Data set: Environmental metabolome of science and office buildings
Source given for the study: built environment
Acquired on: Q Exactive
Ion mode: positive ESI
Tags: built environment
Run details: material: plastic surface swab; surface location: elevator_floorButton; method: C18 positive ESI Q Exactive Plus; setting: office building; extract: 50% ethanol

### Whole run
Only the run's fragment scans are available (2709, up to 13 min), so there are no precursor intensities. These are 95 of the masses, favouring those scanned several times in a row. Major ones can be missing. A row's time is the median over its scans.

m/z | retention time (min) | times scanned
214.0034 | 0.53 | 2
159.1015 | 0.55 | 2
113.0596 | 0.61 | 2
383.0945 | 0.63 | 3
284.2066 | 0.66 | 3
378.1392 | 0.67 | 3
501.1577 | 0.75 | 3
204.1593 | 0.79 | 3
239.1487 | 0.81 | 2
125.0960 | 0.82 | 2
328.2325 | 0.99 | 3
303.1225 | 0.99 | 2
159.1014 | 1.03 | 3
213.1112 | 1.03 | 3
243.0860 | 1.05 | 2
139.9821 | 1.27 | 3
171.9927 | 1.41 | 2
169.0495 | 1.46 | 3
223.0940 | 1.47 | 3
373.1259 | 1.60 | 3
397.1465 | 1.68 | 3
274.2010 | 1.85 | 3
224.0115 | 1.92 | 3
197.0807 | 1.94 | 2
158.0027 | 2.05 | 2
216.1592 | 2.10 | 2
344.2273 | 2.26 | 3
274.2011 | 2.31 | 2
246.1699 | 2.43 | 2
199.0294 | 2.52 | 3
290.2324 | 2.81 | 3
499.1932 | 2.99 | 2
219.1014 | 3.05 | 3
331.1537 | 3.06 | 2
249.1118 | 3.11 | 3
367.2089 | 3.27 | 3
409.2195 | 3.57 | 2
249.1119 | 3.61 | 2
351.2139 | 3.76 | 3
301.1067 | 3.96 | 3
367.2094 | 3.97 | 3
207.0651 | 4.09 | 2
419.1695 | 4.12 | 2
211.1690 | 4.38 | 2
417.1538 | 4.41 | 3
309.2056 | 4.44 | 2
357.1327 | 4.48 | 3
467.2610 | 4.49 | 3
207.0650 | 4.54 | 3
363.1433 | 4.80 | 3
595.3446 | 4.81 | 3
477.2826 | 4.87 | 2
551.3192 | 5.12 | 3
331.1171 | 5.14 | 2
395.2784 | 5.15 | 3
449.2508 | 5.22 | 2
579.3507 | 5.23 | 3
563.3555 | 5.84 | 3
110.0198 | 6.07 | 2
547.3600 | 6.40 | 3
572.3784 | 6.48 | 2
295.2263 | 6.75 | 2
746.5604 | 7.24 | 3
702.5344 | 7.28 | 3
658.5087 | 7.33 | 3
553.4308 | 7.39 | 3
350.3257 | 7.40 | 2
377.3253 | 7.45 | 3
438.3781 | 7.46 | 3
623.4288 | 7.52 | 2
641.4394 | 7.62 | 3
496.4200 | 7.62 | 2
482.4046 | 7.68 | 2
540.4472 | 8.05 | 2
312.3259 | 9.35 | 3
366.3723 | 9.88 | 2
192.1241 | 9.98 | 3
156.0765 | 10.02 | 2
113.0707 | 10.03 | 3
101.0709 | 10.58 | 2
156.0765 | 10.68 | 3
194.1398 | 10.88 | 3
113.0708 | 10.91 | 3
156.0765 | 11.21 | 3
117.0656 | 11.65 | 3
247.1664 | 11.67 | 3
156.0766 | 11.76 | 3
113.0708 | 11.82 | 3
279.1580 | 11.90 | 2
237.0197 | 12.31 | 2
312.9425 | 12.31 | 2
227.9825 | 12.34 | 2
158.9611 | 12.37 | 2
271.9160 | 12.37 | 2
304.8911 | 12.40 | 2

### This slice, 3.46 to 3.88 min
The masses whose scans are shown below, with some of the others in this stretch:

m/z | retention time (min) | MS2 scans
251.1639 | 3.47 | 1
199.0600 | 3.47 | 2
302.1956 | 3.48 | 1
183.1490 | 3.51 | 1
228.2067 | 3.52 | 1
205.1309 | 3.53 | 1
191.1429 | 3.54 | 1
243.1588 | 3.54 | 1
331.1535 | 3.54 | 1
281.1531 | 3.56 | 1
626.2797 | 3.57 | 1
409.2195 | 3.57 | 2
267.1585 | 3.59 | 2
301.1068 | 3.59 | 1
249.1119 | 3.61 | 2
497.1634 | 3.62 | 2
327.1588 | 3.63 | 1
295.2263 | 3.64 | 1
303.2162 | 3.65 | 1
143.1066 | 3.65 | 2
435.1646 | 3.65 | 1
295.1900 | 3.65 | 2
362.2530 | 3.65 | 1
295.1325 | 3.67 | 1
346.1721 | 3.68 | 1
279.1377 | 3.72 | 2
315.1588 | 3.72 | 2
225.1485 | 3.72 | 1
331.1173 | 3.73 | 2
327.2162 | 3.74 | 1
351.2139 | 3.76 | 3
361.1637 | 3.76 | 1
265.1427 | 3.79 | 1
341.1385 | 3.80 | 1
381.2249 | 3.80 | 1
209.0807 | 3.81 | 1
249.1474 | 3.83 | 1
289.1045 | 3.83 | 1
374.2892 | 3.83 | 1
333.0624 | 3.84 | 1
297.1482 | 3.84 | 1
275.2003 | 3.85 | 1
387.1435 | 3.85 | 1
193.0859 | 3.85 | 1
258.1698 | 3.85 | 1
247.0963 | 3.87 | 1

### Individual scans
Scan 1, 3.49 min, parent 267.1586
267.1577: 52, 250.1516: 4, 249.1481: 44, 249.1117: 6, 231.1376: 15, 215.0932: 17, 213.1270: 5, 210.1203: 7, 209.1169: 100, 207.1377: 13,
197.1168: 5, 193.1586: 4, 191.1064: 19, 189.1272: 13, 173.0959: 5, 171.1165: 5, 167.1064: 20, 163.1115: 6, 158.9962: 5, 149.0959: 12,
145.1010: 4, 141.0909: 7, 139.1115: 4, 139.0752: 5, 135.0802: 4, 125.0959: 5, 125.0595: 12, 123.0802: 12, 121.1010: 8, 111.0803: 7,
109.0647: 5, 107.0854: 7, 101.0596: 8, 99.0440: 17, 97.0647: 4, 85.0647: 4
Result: The ion is C15H23O4+.
Fragment ions:
  267.1577 = precursor
  249.1481 = C15H21O3+ loss of H2O
  231.1376 = C15H19O2+ loss of 2 H2O
  213.1270 = C15H17O+ loss of 3 H2O
  209.1169 = C12H17O3+ loss of C3H6O
  207.1377 = C13H19O2+ loss of C2H4O2
  197.1168 = C11H17O3+ loss of C4H6O
  193.1586 = C13H21O+ loss of C2H2O3
  191.1064 = C12H15O2+ loss of C3H8O2
  189.1272 = C13H17O+ loss of C2H6O3
  173.0959 = C12H13O+
  171.1165 = C13H15+
  167.1064 = C10H15O2+ loss of C5H8O2
  163.1115 = C11H15O+ loss of C4H8O3
  149.0959 = C10H13O+ loss of C5H10O3
  145.1010 = C11H13+ loss of C4H10O4
  141.0909 = C8H13O2+ loss of C7H10O2
  139.1115 = C9H15O+ loss of C6H8O3
  139.0752 = C8H11O2+ loss of C7H12O2
  135.0802 = C9H11O+ loss of C6H12O3
  125.0959 = C8H13O+ loss of C7H10O3
  125.0595 = C7H9O2+ loss of C8H14O2
  123.0802 = C8H11O+ loss of C7H12O3
  121.1010 = C9H13+ loss of C6H10O4
  111.0803 = C7H11O+ loss of C8H12O3
  109.0647 = C7H9O+ loss of C8H14O3
  107.0854 = C8H11+ loss of C7H12O4
  101.0596 = C5H9O2+ loss of C10H14O2
  99.0440 = C5H7O2+ loss of C10H16O2
  97.0647 = C6H9O+ loss of C9H14O3

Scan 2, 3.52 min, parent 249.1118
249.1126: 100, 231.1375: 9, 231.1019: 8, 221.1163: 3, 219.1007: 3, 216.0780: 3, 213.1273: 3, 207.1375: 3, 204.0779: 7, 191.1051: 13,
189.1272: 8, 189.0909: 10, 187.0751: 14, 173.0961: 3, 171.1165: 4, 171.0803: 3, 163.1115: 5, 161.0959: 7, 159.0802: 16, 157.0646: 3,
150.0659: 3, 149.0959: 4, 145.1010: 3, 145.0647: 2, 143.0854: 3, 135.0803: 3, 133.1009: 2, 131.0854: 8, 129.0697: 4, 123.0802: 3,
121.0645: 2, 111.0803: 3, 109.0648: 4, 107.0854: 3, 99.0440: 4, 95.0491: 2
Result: The ion is C14H17O4+.
Fragment ions:
  249.1126 = precursor
  231.1019 = C14H15O3+ loss of H2O
  221.1163 = C13H17O3+ loss of CO
  219.1007 = C13H15O3+ loss of CH2O
  216.0780 = C13H12O3+•
  204.0779 = C12H12O3+•
  189.0909 = C12H13O2+ loss of C2H4O2
  187.0751 = C12H11O2+ loss of C2H6O2
  173.0961 = C12H13O+ loss of C2H4O3
  171.1165 = C13H15+ loss of CH2O4
  171.0803 = C12H11O+ loss of C2H6O3
  163.1115 = C11H15O+ loss of C3H2O3
  161.0959 = C11H13O+ loss of C3H4O3
  159.0802 = C11H11O+ loss of C3H6O3
  157.0646 = C11H9O+ loss of C3H8O3
  149.0959 = C10H13O+ loss of C4H4O3
  145.1010 = C11H13+ loss of C3H4O4
  145.0647 = C10H9O+ loss of C4H8O3
  143.0854 = C11H11+ loss of C3H6O4
  135.0803 = C9H11O+ loss of C5H6O3
  133.1009 = C10H13+ loss of C4H4O4
  131.0854 = C10H11+ loss of C4H6O4
  129.0697 = C10H9+ loss of C4H8O4
  123.0802 = C8H11O+ loss of C6H6O3
  121.0645 = C8H9O+ loss of C6H8O3
  111.0803 = C7H11O+ loss of C7H6O3
  109.0648 = C7H9O+ loss of C7H8O3
  107.0854 = C8H11+ loss of C6H6O4
  99.0440 = C5H7O2+ loss of C9H10O2
  95.0491 = C6H7O+ loss of C8H10O3

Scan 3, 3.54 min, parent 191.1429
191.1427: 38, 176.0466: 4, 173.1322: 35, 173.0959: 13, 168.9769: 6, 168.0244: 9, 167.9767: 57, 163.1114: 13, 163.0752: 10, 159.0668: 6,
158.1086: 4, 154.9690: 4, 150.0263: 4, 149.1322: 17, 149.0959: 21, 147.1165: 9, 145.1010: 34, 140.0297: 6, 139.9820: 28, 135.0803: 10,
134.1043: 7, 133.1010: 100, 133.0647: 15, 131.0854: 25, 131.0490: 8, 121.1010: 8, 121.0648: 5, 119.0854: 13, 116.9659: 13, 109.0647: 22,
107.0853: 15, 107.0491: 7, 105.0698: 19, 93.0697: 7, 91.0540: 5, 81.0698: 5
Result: The ion is C13H19O+.
Fragment ions:
  191.1427 = precursor
  173.1322 = C13H17+ loss of H2O
  163.1114 = C11H15O+ loss of C2H4
  149.1322 = C11H17+ loss of C2H2O
  149.0959 = C10H13O+ loss of C3H6
  147.1165 = C11H15+ loss of C2H4O
  145.1010 = C11H13+ loss of C2H6O
  135.0803 = C9H11O+ loss of C4H8
  133.1010 = C10H13+ loss of C3H6O
  133.0647 = C9H9O+ loss of C4H10
  131.0854 = C10H11+ loss of C3H8O
  121.1010 = C9H13+ loss of C4H6O
  121.0648 = C8H9O+ loss of C5H10
  119.0854 = C9H11+ loss of C4H8O
  109.0647 = C7H9O+ loss of C6H10
  107.0853 = C8H11+ loss of C5H8O
  107.0491 = C7H7O+ loss of C6H12
  105.0698 = C8H9+ loss of C5H10O
  93.0697 = C7H9+ loss of C6H10O
  91.0540 = C7H7+ loss of C6H12O
  81.0698 = C6H9+ loss of C7H10O

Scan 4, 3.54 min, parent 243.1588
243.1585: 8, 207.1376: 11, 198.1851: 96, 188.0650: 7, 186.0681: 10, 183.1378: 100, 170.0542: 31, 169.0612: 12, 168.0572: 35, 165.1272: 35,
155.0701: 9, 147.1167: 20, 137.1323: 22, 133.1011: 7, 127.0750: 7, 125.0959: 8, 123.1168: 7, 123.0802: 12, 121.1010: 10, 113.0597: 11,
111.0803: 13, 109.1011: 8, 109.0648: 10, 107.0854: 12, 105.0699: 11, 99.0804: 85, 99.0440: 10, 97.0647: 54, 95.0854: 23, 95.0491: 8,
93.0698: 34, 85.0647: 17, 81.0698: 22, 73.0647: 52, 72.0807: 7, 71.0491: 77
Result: Likely formula C13H22O4 ([M+H]+, ion C13H23O4+).
Fragment ions:
  243.1585 = precursor
  207.1376 = C13H19O2+ loss of 2 H2O
  183.1378 = C11H19O2+ loss of C2H4O2
  165.1272 = C11H17O+ loss of C2H6O3
  155.0701 = C8H11O3+ loss of C5H12O
  147.1167 = C11H15+
  137.1323 = C10H17+ loss of C3H6O4
  133.1011 = C10H13+
  127.0750 = C7H11O2+ loss of C6H12O2
  125.0959 = C8H13O+ loss of C5H10O3
  123.1168 = C9H15+ loss of C4H8O4
  123.0802 = C8H11O+ loss of C5H12O3
  121.1010 = C9H13+ loss of C4H10O4
  113.0597 = C6H9O2+ loss of C7H14O2
  111.0803 = C7H11O+ loss of C6H12O3
  109.1011 = C8H13+ loss of C5H10O4
  109.0648 = C7H9O+ loss of C6H14O3
  107.0854 = C8H11+ loss of C5H12O4
  105.0699 = C8H9+
  99.0804 = C6H11O+ loss of C7H12O3
  99.0440 = C5H7O2+ loss of C8H16O2
  97.0647 = C6H9O+ loss of C7H14O3
  95.0854 = C7H11+ loss of C6H12O4
  95.0491 = C6H7O+ loss of C7H16O3
  93.0698 = C7H9+ loss of C6H14O4
  85.0647 = C5H9O+ loss of C8H14O3
  81.0698 = C6H9+ loss of C7H14O4
  73.0647 = C4H9O+ loss of C9H14O3
  71.0491 = C4H7O+ loss of C9H16O3

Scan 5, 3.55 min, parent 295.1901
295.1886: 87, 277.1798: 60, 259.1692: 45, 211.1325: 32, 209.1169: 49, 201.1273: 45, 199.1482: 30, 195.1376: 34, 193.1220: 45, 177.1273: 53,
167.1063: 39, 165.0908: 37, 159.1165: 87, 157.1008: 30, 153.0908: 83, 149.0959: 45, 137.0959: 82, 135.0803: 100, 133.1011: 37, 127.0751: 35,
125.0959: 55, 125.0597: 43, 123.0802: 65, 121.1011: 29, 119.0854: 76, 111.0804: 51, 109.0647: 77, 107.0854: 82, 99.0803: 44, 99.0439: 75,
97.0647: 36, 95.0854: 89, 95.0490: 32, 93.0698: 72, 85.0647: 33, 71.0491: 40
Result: Likely formula C17H26O4 ([M+H]+, ion C17H27O4+).
Fragment ions:
  295.1886 = precursor
  277.1798 = C17H25O3+ loss of H2O
  259.1692 = C17H23O2+ loss of 2 H2O
  211.1325 = C12H19O3+ loss of C5H8O
  209.1169 = C12H17O3+ loss of C5H10O
  201.1273 = C14H17O+
  199.1482 = C15H19+
  195.1376 = C12H19O2+ loss of C5H8O2
  193.1220 = C12H17O2+ loss of C5H10O2
  177.1273 = C12H17O+ loss of C5H10O3
  167.1063 = C10H15O2+ loss of C7H12O2
  165.0908 = C10H13O2+ loss of C7H14O2
  159.1165 = C12H15+ loss of C5H12O4
  157.1008 = C12H13+
  153.0908 = C9H13O2+ loss of C8H14O2
  149.0959 = C10H13O+ loss of C7H14O3
  137.0959 = C9H13O+ loss of C8H14O3
  135.0803 = C9H11O+ loss of C8H16O3
  133.1011 = C10H13+ loss of C7H14O4
  127.0751 = C7H11O2+ loss of C10H16O2
  125.0959 = C8H13O+ loss of C9H14O3
  125.0597 = C7H9O2+ loss of C10H18O2
  123.0802 = C8H11O+ loss of C9H16O3
  121.1011 = C9H13+ loss of C8H14O4
  119.0854 = C9H11+ loss of C8H16O4
  111.0804 = C7H11O+ loss of C10H16O3
  109.0647 = C7H9O+ loss of C10H18O3
  107.0854 = C8H11+ loss of C9H16O4
  99.0803 = C6H11O+ loss of C11H16O3
  99.0439 = C5H7O2+ loss of C12H20O2
  97.0647 = C6H9O+ loss of C11H18O3
  95.0854 = C7H11+
  95.0490 = C6H7O+
  93.0698 = C7H9+
  85.0647 = C5H9O+
  71.0491 = C4H7O+

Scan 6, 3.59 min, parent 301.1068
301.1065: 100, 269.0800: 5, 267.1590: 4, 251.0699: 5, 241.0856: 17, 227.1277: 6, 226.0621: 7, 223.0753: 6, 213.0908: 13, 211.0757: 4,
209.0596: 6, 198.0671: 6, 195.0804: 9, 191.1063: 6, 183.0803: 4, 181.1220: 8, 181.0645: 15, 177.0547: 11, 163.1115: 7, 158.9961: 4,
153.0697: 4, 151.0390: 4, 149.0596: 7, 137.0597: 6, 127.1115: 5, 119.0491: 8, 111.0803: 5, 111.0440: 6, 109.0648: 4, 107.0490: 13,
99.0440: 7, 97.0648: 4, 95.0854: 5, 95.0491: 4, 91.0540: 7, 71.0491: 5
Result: The ion is C17H17O5+.
Fragment ions:
  301.1065 = precursor
  269.0800 = C16H13O4+ loss of CH4O
  251.0699 = C16H11O3+
  241.0856 = C15H13O3+ loss of C2H4O2
  226.0621 = C14H10O3+•
  223.0753 = C15H11O2+ loss of C2H6O3
  213.0908 = C14H13O2+ loss of C3H4O3
  211.0757 = C14H11O2+ loss of C3H6O3
  209.0596 = C14H9O2+ loss of C3H8O3
  198.0671 = C13H10O2+•
  195.0804 = C14H11O+ loss of C3H6O4
  183.0803 = C13H11O+ loss of C4H6O4
  181.0645 = C13H9O+ loss of C4H8O4
  177.0547 = C10H9O3+ loss of C7H8O2
  153.0697 = C12H9+ loss of C5H8O5
  151.0390 = C8H7O3+ loss of C9H10O2
  149.0596 = C9H9O2+ loss of C8H8O3
  137.0597 = C8H9O2+ loss of C9H8O3
  119.0491 = C8H7O+ loss of C9H10O4
  111.0803 = C7H11O+ loss of C10H6O4
  111.0440 = C6H7O2+ loss of C11H10O3
  109.0648 = C7H9O+ loss of C10H8O4
  107.0490 = C7H7O+ loss of C10H10O4
  99.0440 = C5H7O2+
  97.0648 = C6H9O+
  95.0854 = C7H11+
  95.0491 = C6H7O+
  91.0540 = C7H7+
  71.0491 = C4H7O+

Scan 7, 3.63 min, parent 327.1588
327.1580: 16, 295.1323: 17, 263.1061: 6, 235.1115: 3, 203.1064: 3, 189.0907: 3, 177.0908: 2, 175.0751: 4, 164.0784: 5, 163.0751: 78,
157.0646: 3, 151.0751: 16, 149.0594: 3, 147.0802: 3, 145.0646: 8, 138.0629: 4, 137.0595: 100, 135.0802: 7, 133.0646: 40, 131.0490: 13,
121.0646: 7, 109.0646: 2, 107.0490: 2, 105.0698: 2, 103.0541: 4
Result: The ion is C20H23O4+.
Fragment ions:
  327.1580 = precursor
  295.1323 = C19H19O3+ loss of CH4O
  263.1061 = C18H15O2+
  163.0751 = C10H11O2+ loss of C10H12O2
  151.0751 = C9H11O2+ loss of C11H12O2
  145.0646 = C10H9O+ loss of C10H14O3
  137.0595 = C8H9O2+ loss of C12H14O2
  135.0802 = C9H11O+ loss of C11H12O3
  133.0646 = C9H9O+ loss of C11H14O3
  131.0490 = C9H7O+ loss of C11H16O3
  121.0646 = C8H9O+

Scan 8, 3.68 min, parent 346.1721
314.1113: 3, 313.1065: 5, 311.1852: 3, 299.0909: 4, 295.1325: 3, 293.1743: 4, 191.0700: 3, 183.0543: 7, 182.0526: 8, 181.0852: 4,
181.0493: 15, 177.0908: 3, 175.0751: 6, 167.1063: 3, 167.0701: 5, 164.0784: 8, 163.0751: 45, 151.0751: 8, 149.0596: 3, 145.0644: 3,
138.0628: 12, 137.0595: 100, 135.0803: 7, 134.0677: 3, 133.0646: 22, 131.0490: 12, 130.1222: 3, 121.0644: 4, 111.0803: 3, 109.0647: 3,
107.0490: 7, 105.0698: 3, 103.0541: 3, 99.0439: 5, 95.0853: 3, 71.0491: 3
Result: Likely formula C20H24O5 ([M+H]+, ion C20H25O5+). What was isolated is the M+1 isotope of that ion.

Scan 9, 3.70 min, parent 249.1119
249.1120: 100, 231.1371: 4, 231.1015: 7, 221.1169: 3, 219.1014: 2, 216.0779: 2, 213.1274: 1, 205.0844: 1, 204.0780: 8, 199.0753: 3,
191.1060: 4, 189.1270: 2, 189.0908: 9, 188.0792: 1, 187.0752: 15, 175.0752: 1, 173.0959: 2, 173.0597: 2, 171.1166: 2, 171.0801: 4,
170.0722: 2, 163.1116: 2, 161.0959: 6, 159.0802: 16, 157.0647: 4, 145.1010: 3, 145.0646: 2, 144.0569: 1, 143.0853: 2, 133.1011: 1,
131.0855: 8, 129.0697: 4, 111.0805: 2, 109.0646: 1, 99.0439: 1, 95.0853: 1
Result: The ion is C14H17O4+.
Fragment ions:
  249.1120 = precursor
  231.1015 = C14H15O3+ loss of H2O
  221.1169 = C13H17O3+ loss of CO
  219.1014 = C13H15O3+ loss of CH2O
  216.0779 = C13H12O3+•
  204.0780 = C12H12O3+•
  199.0753 = C13H11O2+
  191.1060 = C12H15O2+ loss of C2H2O2
  189.0908 = C12H13O2+ loss of C2H4O2
  187.0752 = C12H11O2+ loss of C2H6O2
  175.0752 = C11H11O2+ loss of C3H6O2
  173.0959 = C12H13O+ loss of C2H4O3
  173.0597 = C11H9O2+ loss of C3H8O2
  171.1166 = C13H15+ loss of CH2O4
  171.0801 = C12H11O+ loss of C2H6O3
  163.1116 = C11H15O+ loss of C3H2O3
  161.0959 = C11H13O+ loss of C3H4O3
  159.0802 = C11H11O+ loss of C3H6O3
  157.0647 = C11H9O+ loss of C3H8O3
  145.1010 = C11H13+ loss of C3H4O4
  145.0646 = C10H9O+ loss of C4H8O3
  143.0853 = C11H11+ loss of C3H6O4
  133.1011 = C10H13+ loss of C4H4O4
  131.0855 = C10H11+ loss of C4H6O4
  129.0697 = C10H9+ loss of C4H8O4
  111.0805 = C7H11O+ loss of C7H6O3
  109.0646 = C7H9O+ loss of C7H8O3
  99.0439 = C5H7O2+ loss of C9H10O2
  95.0853 = C7H11+ loss of C7H6O4

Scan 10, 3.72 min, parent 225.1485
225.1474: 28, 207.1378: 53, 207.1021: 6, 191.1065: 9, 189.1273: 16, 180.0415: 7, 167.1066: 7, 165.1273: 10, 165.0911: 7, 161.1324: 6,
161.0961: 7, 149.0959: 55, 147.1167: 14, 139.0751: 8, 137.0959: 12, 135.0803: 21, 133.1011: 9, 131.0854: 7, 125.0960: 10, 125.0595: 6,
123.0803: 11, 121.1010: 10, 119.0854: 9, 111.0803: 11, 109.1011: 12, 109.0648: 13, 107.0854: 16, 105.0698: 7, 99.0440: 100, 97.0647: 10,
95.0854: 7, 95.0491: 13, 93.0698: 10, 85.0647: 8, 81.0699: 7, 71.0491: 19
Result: Likely formula C13H20O3 ([M+H]+, ion C13H21O3+).
Fragment ions:
  225.1474 = precursor
  207.1378 = C13H19O2+ loss of H2O
  191.1065 = C12H15O2+
  189.1273 = C13H17O+ loss of 2 H2O
  167.1066 = C10H15O2+ loss of C3H6O
  165.1273 = C11H17O+ loss of C2H4O2
  165.0911 = C10H13O2+ loss of C3H8O
  161.1324 = C12H17+ loss of CH2O2 + H2O
  161.0961 = C11H13O+
  149.0959 = C10H13O+ loss of C3H8O2
  147.1167 = C11H15+ loss of C2H6O3
  139.0751 = C8H11O2+ loss of C5H10O
  137.0959 = C9H13O+ loss of C4H8O2
  135.0803 = C9H11O+ loss of C4H10O2
  133.1011 = C10H13+ loss of C3H8O3
  131.0854 = C10H11+
  125.0960 = C8H13O+ loss of C5H8O2
  125.0595 = C7H9O2+ loss of C6H12O
  123.0803 = C8H11O+ loss of C5H10O2
  121.1010 = C9H13+ loss of C4H8O3
  119.0854 = C9H11+ loss of C4H10O3
  111.0803 = C7H11O+ loss of C6H10O2
  109.1011 = C8H13+ loss of C5H8O3
  109.0648 = C7H9O+ loss of C6H12O2
  107.0854 = C8H11+ loss of C5H10O3
  105.0698 = C8H9+ loss of C5H12O3
  99.0440 = C5H7O2+ loss of C8H14O
  97.0647 = C6H9O+ loss of C7H12O2
  95.0854 = C7H11+ loss of C6H10O3
  95.0491 = C6H7O+ loss of C7H14O2
  93.0698 = C7H9+ loss of C6H12O3
  85.0647 = C5H9O+ loss of C8H12O2
  81.0699 = C6H9+ loss of C7H12O3
  71.0491 = C4H7O+ loss of C9H14O2

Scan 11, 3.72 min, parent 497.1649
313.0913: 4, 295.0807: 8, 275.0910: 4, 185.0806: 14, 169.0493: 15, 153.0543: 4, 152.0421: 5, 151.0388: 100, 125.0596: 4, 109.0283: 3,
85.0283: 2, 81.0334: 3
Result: The ion is C23H29O12+. Class: Tannins.
Fragment ions:
  295.0807 = C14H15O7+
  185.0806 = C9H13O4+
  169.0493 = C8H9O4+
  151.0388 = C8H7O3+

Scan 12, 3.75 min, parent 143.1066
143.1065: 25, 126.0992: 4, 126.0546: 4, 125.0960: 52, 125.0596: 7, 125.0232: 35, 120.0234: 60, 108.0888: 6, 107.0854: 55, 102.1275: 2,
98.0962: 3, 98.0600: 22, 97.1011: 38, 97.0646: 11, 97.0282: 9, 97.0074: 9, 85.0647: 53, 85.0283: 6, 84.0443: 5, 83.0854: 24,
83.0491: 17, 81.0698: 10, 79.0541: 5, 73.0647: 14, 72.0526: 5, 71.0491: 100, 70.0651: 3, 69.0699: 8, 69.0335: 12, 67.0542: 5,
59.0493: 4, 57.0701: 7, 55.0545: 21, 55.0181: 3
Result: The ion is C8H15O2+.
Fragment ions:
  143.1065 = precursor
  125.0960 = C8H13O+ loss of H2O
  107.0854 = C8H11+ loss of 2 H2O
  97.1011 = C7H13+ loss of CH2O2
  97.0646 = C6H9O+ loss of C2H6O
  85.0647 = C5H9O+ loss of C3H6O
  85.0283 = C4H5O2+ loss of C4H10
  83.0854 = C6H11+ loss of C2H4O2
  83.0491 = C5H7O+ loss of C3H8O
  81.0698 = C6H9+ loss of C2H6O2
  79.0541 = C6H7+
  73.0647 = C4H9O+ loss of C4H6O
  71.0491 = C4H7O+ loss of C4H8O
  69.0699 = C5H9+ loss of C3H6O2
  69.0335 = C4H5O+ loss of C4H10O
  67.0542 = C5H7+ loss of C3H8O2
  57.0701 = C4H9+ loss of C4H6O2
  55.0545 = C4H7+ loss of C4H8O2

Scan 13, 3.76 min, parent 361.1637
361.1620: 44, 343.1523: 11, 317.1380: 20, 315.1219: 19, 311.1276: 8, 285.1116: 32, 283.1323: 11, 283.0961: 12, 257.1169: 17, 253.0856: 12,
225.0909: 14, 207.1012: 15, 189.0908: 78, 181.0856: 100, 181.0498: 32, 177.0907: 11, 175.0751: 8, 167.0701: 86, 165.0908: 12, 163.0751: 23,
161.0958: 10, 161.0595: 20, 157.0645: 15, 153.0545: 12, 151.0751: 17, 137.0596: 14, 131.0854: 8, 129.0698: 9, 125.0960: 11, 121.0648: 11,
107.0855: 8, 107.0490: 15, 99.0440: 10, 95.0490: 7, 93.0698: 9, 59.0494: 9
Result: The ion is C20H25O6+.
Fragment ions:
  361.1620 = precursor
  317.1380 = C18H21O5+ loss of C2H4O
  315.1219 = C18H19O5+ loss of C2H6O
  311.1276 = C19H19O4+
  285.1116 = C17H17O4+ loss of C3H8O2
  283.1323 = C18H19O3+ loss of C2H6O3
  283.0961 = C17H15O4+
  257.1169 = C16H17O3+ loss of C4H8O3
  225.0909 = C15H13O2+ loss of C5H12O4
  207.1012 = C12H15O3+ loss of C8H10O3
  189.0908 = C12H13O2+ loss of C8H12O4
  181.0856 = C10H13O3+ loss of C10H12O3
  181.0498 = C9H9O4+ loss of C11H16O2
  177.0907 = C11H13O2+ loss of C9H12O4
  175.0751 = C11H11O2+ loss of C9H14O4
  167.0701 = C9H11O3+ loss of C11H14O3
  165.0908 = C10H13O2+ loss of C10H12O4
  163.0751 = C10H11O2+ loss of C10H14O4
  161.0958 = C11H13O+
  161.0595 = C10H9O2+
  157.0645 = C11H9O+
  153.0545 = C8H9O3+
  151.0751 = C9H11O2+
  137.0596 = C8H9O2+
  131.0854 = C10H11+
  129.0698 = C10H9+
  125.0960 = C8H13O+
  121.0648 = C8H9O+
  107.0855 = C8H11+
  107.0490 = C7H7O+
  99.0440 = C5H7O2+
  95.0490 = C6H7O+
  93.0698 = C7H9+
  59.0494 = C3H7O+

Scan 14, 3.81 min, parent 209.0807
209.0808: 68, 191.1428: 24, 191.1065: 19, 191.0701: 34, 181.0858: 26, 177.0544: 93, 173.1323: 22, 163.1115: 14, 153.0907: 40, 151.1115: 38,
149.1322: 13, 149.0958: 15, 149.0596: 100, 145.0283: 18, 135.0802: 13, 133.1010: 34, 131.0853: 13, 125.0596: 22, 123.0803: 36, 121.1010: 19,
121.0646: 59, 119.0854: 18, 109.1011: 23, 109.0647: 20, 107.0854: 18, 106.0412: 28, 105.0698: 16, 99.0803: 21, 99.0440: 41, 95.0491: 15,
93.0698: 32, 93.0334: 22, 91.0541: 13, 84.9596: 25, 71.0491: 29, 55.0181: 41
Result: The ion is C11H13O4+.
Fragment ions:
  209.0808 = precursor
  191.0701 = C11H11O3+ loss of H2O
  181.0858 = C10H13O3+ loss of CO
  177.0544 = C10H9O3+ loss of CH4O
  153.0907 = C9H13O2+ loss of C2O2
  149.0596 = C9H9O2+ loss of C2H4O2
  145.0283 = C9H5O2+
  135.0802 = C9H11O+ loss of C2H2O3
  131.0853 = C10H11+ loss of CH2O4
  125.0596 = C7H9O2+ loss of C4H4O2
  123.0803 = C8H11O+ loss of C3H2O3
  121.1010 = C9H13+ loss of C2O4
  121.0646 = C8H9O+ loss of C3H4O3
  119.0854 = C9H11+ loss of C2H2O4
  109.1011 = C8H13+ loss of C3O4
  109.0647 = C7H9O+ loss of C4H4O3
  107.0854 = C8H11+ loss of C3H2O4
  106.0412 = C7H6O+•
  105.0698 = C8H9+ loss of C3H4O4
  99.0440 = C5H7O2+ loss of C6H6O2
  95.0491 = C6H7O+ loss of C5H6O3
  93.0698 = C7H9+ loss of C4H4O4
  93.0334 = C6H5O+ loss of C5H8O3
  91.0541 = C7H7+ loss of C4H6O4
  71.0491 = C4H7O+ loss of C7H6O3
  55.0181 = C3H3O+ loss of C8H10O3

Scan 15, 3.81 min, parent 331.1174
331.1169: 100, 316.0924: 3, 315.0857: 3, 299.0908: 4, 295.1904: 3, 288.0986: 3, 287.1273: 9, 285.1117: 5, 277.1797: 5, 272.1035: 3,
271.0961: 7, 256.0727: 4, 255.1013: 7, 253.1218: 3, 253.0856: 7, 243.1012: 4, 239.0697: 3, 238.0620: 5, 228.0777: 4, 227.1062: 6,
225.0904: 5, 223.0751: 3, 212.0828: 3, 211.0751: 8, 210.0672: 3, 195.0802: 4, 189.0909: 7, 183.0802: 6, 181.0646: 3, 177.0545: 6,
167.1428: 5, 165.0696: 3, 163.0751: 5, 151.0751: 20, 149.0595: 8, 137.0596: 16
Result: Likely formula C18H18O6 ([M+H]+, ion C18H19O6+).
Fragment ions:
  331.1169 = precursor
  315.0857 = C17H15O6+ loss of CH4
  299.0908 = C17H15O5+ loss of CH4O
  288.0986 = C16H16O5+•
  287.1273 = C17H19O4+ loss of CO2
  285.1117 = C17H17O4+ loss of CH2O2
  272.1035 = C16H16O4+•
  271.0961 = C16H15O4+ loss of C2H4O2
  256.0727 = C15H12O4+•
  255.1013 = C16H15O3+ loss of C2H4O3
  253.1218 = C17H17O2+ loss of CH2O4
  253.0856 = C16H13O3+ loss of C2H6O3
  243.1012 = C15H15O3+ loss of C3H4O3
  239.0697 = C15H11O3+ loss of C3H8O3
  238.0620 = C15H10O3+•
  228.0777 = C14H12O3+•
  227.1062 = C15H15O2+ loss of C3H4O4
  225.0904 = C15H13O2+ loss of C3H6O4
  223.0751 = C15H11O2+ loss of C3H8O4
  212.0828 = C14H12O2+•
  211.0751 = C14H11O2+ loss of C4H8O4
  210.0672 = C14H10O2+•
  195.0802 = C14H11O+ loss of C4H8O5
  189.0909 = C12H13O2+ loss of C6H6O4
  183.0802 = C13H11O+ loss of C5H8O5
  181.0646 = C13H9O+ loss of C5H10O5
  177.0545 = C10H9O3+ loss of C8H10O3
  165.0696 = C13H9+ loss of C5H10O6
  163.0751 = C10H11O2+ loss of C8H8O4
  151.0751 = C9H11O2+ loss of C9H8O4
  149.0595 = C9H9O2+ loss of C9H10O4
  137.0596 = C8H9O2+ loss of C10H10O4

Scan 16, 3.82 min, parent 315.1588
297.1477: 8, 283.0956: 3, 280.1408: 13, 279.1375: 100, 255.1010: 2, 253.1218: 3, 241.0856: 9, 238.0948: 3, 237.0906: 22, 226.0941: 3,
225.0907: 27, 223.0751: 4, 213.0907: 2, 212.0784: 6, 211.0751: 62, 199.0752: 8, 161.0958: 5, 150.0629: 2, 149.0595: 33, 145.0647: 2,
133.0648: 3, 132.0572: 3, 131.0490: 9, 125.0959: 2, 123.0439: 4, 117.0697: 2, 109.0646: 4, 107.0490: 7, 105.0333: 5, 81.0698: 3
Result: The ion is C19H23O4+.
Fragment ions:
  297.1477 = C19H21O3+ loss of H2O
  279.1375 = C19H19O2+ loss of 2 H2O
  241.0856 = C15H13O3+ loss of C4H10O
  237.0906 = C16H13O2+
  225.0907 = C15H13O2+ loss of C4H10O2
  211.0751 = C14H11O2+ loss of C5H12O2
  199.0752 = C13H11O2+ loss of C6H12O2
  161.0958 = C11H13O+ loss of C8H10O3
  149.0595 = C9H9O2+ loss of C10H14O2
  131.0490 = C9H7O+ loss of C10H16O3
  107.0490 = C7H7O+
  105.0333 = C7H5O+

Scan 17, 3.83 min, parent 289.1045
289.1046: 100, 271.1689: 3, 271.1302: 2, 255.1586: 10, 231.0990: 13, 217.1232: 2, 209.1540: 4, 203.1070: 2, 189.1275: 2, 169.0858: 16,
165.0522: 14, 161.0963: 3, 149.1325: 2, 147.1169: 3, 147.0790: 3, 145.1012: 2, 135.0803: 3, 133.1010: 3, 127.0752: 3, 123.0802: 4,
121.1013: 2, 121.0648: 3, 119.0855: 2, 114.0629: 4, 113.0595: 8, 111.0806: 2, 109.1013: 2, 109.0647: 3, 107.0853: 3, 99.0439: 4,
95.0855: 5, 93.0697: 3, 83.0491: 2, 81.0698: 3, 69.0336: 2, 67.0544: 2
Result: Likely formula C14H18O5 ([M+Na]+, ion C14H18NaO5+).
Fragment ions:
  289.1046 = precursor
  231.0990 = C12H16NaO3+ loss of C2H2O2
  203.1070 = C13H15O2+ loss of CH3NaO3
  169.0858 = C9H13O3+ loss of C5H5NaO2
  165.0522 = C7H10NaO3+ loss of C7H8O2
  161.0963 = C11H13O+ loss of C3H5NaO4
  149.1325 = C11H17+ loss of C3HNaO5
  147.1169 = C11H15+ loss of C3H3NaO5
  145.1012 = C11H13+ loss of C3H5NaO5
  135.0803 = C9H11O+ loss of C5H7NaO4
  133.1010 = C10H13+ loss of C4H5NaO5
  127.0752 = C7H11O2+ loss of C7H7NaO3
  123.0802 = C8H11O+ loss of C6H7NaO4
  121.1013 = C9H13+ loss of C5H5NaO5
  121.0648 = C8H9O+ loss of C6H9NaO4
  119.0855 = C9H11+ loss of C5H7NaO5
  113.0595 = C6H9O2+ loss of C8H9NaO3
  111.0806 = C7H11O+ loss of C7H7NaO4
  109.1013 = C8H13+ loss of C6H5NaO5
  109.0647 = C7H9O+ loss of C7H9NaO4
  107.0853 = C8H11+ loss of C6H7NaO5
  99.0439 = C5H7O2+ loss of C9H11NaO3
  95.0855 = C7H11+ loss of C7H7NaO5
  93.0697 = C7H9+ loss of C7H9NaO5
  83.0491 = C5H7O+
  81.0698 = C6H9+
  69.0336 = C4H5O+
  67.0544 = C5H7+

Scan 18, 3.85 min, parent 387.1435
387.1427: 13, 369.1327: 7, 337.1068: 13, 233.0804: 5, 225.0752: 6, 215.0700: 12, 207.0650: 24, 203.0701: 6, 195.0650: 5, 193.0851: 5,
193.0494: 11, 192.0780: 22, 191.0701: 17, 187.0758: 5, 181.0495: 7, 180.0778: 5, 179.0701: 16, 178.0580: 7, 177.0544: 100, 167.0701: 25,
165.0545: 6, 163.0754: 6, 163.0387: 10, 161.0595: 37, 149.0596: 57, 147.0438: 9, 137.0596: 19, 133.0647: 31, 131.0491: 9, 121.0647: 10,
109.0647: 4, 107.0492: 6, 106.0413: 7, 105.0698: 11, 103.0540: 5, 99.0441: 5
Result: The ion is C21H23O7+.
Fragment ions:
  387.1427 = precursor
  369.1327 = C21H21O6+ loss of H2O
  337.1068 = C20H17O5+
  233.0804 = C13H13O4+ loss of C8H10O3
  225.0752 = C11H13O5+ loss of C10H10O2
  215.0700 = C13H11O3+ loss of C8H12O4
  207.0650 = C11H11O4+ loss of C10H12O3
  203.0701 = C12H11O3+ loss of C9H12O4
  195.0650 = C10H11O4+ loss of C11H12O3
  193.0851 = C11H13O3+ loss of C10H10O4
  193.0494 = C10H9O4+ loss of C11H14O3
  192.0780 = C11H12O3+•
  191.0701 = C11H11O3+ loss of C10H12O4
  187.0758 = C12H11O2+
  181.0495 = C9H9O4+
  179.0701 = C10H11O3+
  177.0544 = C10H9O3+
  167.0701 = C9H11O3+
  165.0545 = C9H9O3+
  163.0754 = C10H11O2+
  163.0387 = C9H7O3+
  161.0595 = C10H9O2+
  149.0596 = C9H9O2+
  147.0438 = C9H7O2+
  137.0596 = C8H9O2+
  133.0647 = C9H9O+
  131.0491 = C9H7O+
  121.0647 = C8H9O+
  109.0647 = C7H9O+
  107.0492 = C7H7O+
  105.0698 = C8H9+
  103.0540 = C8H7+
  99.0441 = C5H7O2+

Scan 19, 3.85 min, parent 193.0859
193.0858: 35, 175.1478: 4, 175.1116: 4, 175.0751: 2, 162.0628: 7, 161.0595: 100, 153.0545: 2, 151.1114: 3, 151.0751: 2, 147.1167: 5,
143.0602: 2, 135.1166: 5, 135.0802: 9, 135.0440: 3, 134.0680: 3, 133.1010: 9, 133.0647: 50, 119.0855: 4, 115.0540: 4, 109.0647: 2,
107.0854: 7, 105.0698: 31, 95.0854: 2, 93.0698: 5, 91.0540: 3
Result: The ion is C11H13O3+.
Fragment ions:
  193.0858 = precursor
  161.0595 = C10H9O2+ loss of CH4O
  135.0802 = C9H11O+ loss of C2H2O2
  133.0647 = C9H9O+ loss of C2H4O2
  119.0855 = C9H11+ loss of C2H2O3
  107.0854 = C8H11+ loss of C3H2O3
  105.0698 = C8H9+ loss of C3H4O3
  93.0698 = C7H9+ loss of C4H4O3

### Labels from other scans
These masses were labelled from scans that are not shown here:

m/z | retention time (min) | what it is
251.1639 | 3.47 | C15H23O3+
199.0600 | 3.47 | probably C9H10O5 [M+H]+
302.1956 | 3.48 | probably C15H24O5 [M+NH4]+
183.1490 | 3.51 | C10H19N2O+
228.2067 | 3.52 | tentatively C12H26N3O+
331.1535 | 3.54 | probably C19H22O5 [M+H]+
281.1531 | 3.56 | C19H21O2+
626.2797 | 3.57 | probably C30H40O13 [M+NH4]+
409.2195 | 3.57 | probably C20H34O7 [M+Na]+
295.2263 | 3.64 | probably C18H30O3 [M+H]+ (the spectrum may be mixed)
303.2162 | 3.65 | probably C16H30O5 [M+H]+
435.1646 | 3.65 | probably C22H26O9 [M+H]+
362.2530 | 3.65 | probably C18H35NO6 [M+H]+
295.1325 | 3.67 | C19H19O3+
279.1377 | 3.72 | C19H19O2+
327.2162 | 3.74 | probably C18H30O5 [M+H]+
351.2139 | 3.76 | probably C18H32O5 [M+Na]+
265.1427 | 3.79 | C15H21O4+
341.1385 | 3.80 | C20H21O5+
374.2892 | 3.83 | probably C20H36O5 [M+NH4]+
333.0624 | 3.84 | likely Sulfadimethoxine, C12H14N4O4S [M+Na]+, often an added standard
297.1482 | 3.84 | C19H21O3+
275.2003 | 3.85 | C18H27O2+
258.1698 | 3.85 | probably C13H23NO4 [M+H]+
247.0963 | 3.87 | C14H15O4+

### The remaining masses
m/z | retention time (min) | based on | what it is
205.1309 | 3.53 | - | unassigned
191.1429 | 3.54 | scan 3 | C13H19O+
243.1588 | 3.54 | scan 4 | probably C13H22O4 [M+H]+
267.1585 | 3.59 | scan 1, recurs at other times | C15H23O4+ (perhaps background, or a peak's tail)
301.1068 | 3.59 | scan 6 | C17H17O5+
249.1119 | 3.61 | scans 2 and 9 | C14H17O4+
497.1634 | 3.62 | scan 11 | C23H29O12+
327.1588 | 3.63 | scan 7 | C20H23O4+
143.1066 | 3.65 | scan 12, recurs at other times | C8H15O2+ (perhaps background, or a peak's tail)
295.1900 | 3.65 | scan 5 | probably C17H26O4 [M+H]+
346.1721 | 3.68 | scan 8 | perhaps an isotope peak of C20H25O5+
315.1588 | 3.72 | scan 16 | C19H23O4+
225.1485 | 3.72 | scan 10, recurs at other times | probably C13H20O3 [M+H]+ (perhaps background, or a peak's tail)
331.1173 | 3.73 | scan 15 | probably C18H18O6 [M+H]+
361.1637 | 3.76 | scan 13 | C20H25O6+
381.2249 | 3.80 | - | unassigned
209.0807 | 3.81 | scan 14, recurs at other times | C11H13O4+ (perhaps background, or a peak's tail)
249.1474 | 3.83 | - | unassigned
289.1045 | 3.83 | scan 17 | probably C14H18O5 [M+Na]+
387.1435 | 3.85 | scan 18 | C21H23O7+
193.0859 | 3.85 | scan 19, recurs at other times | C11H13O3+ (perhaps background, or a peak's tail)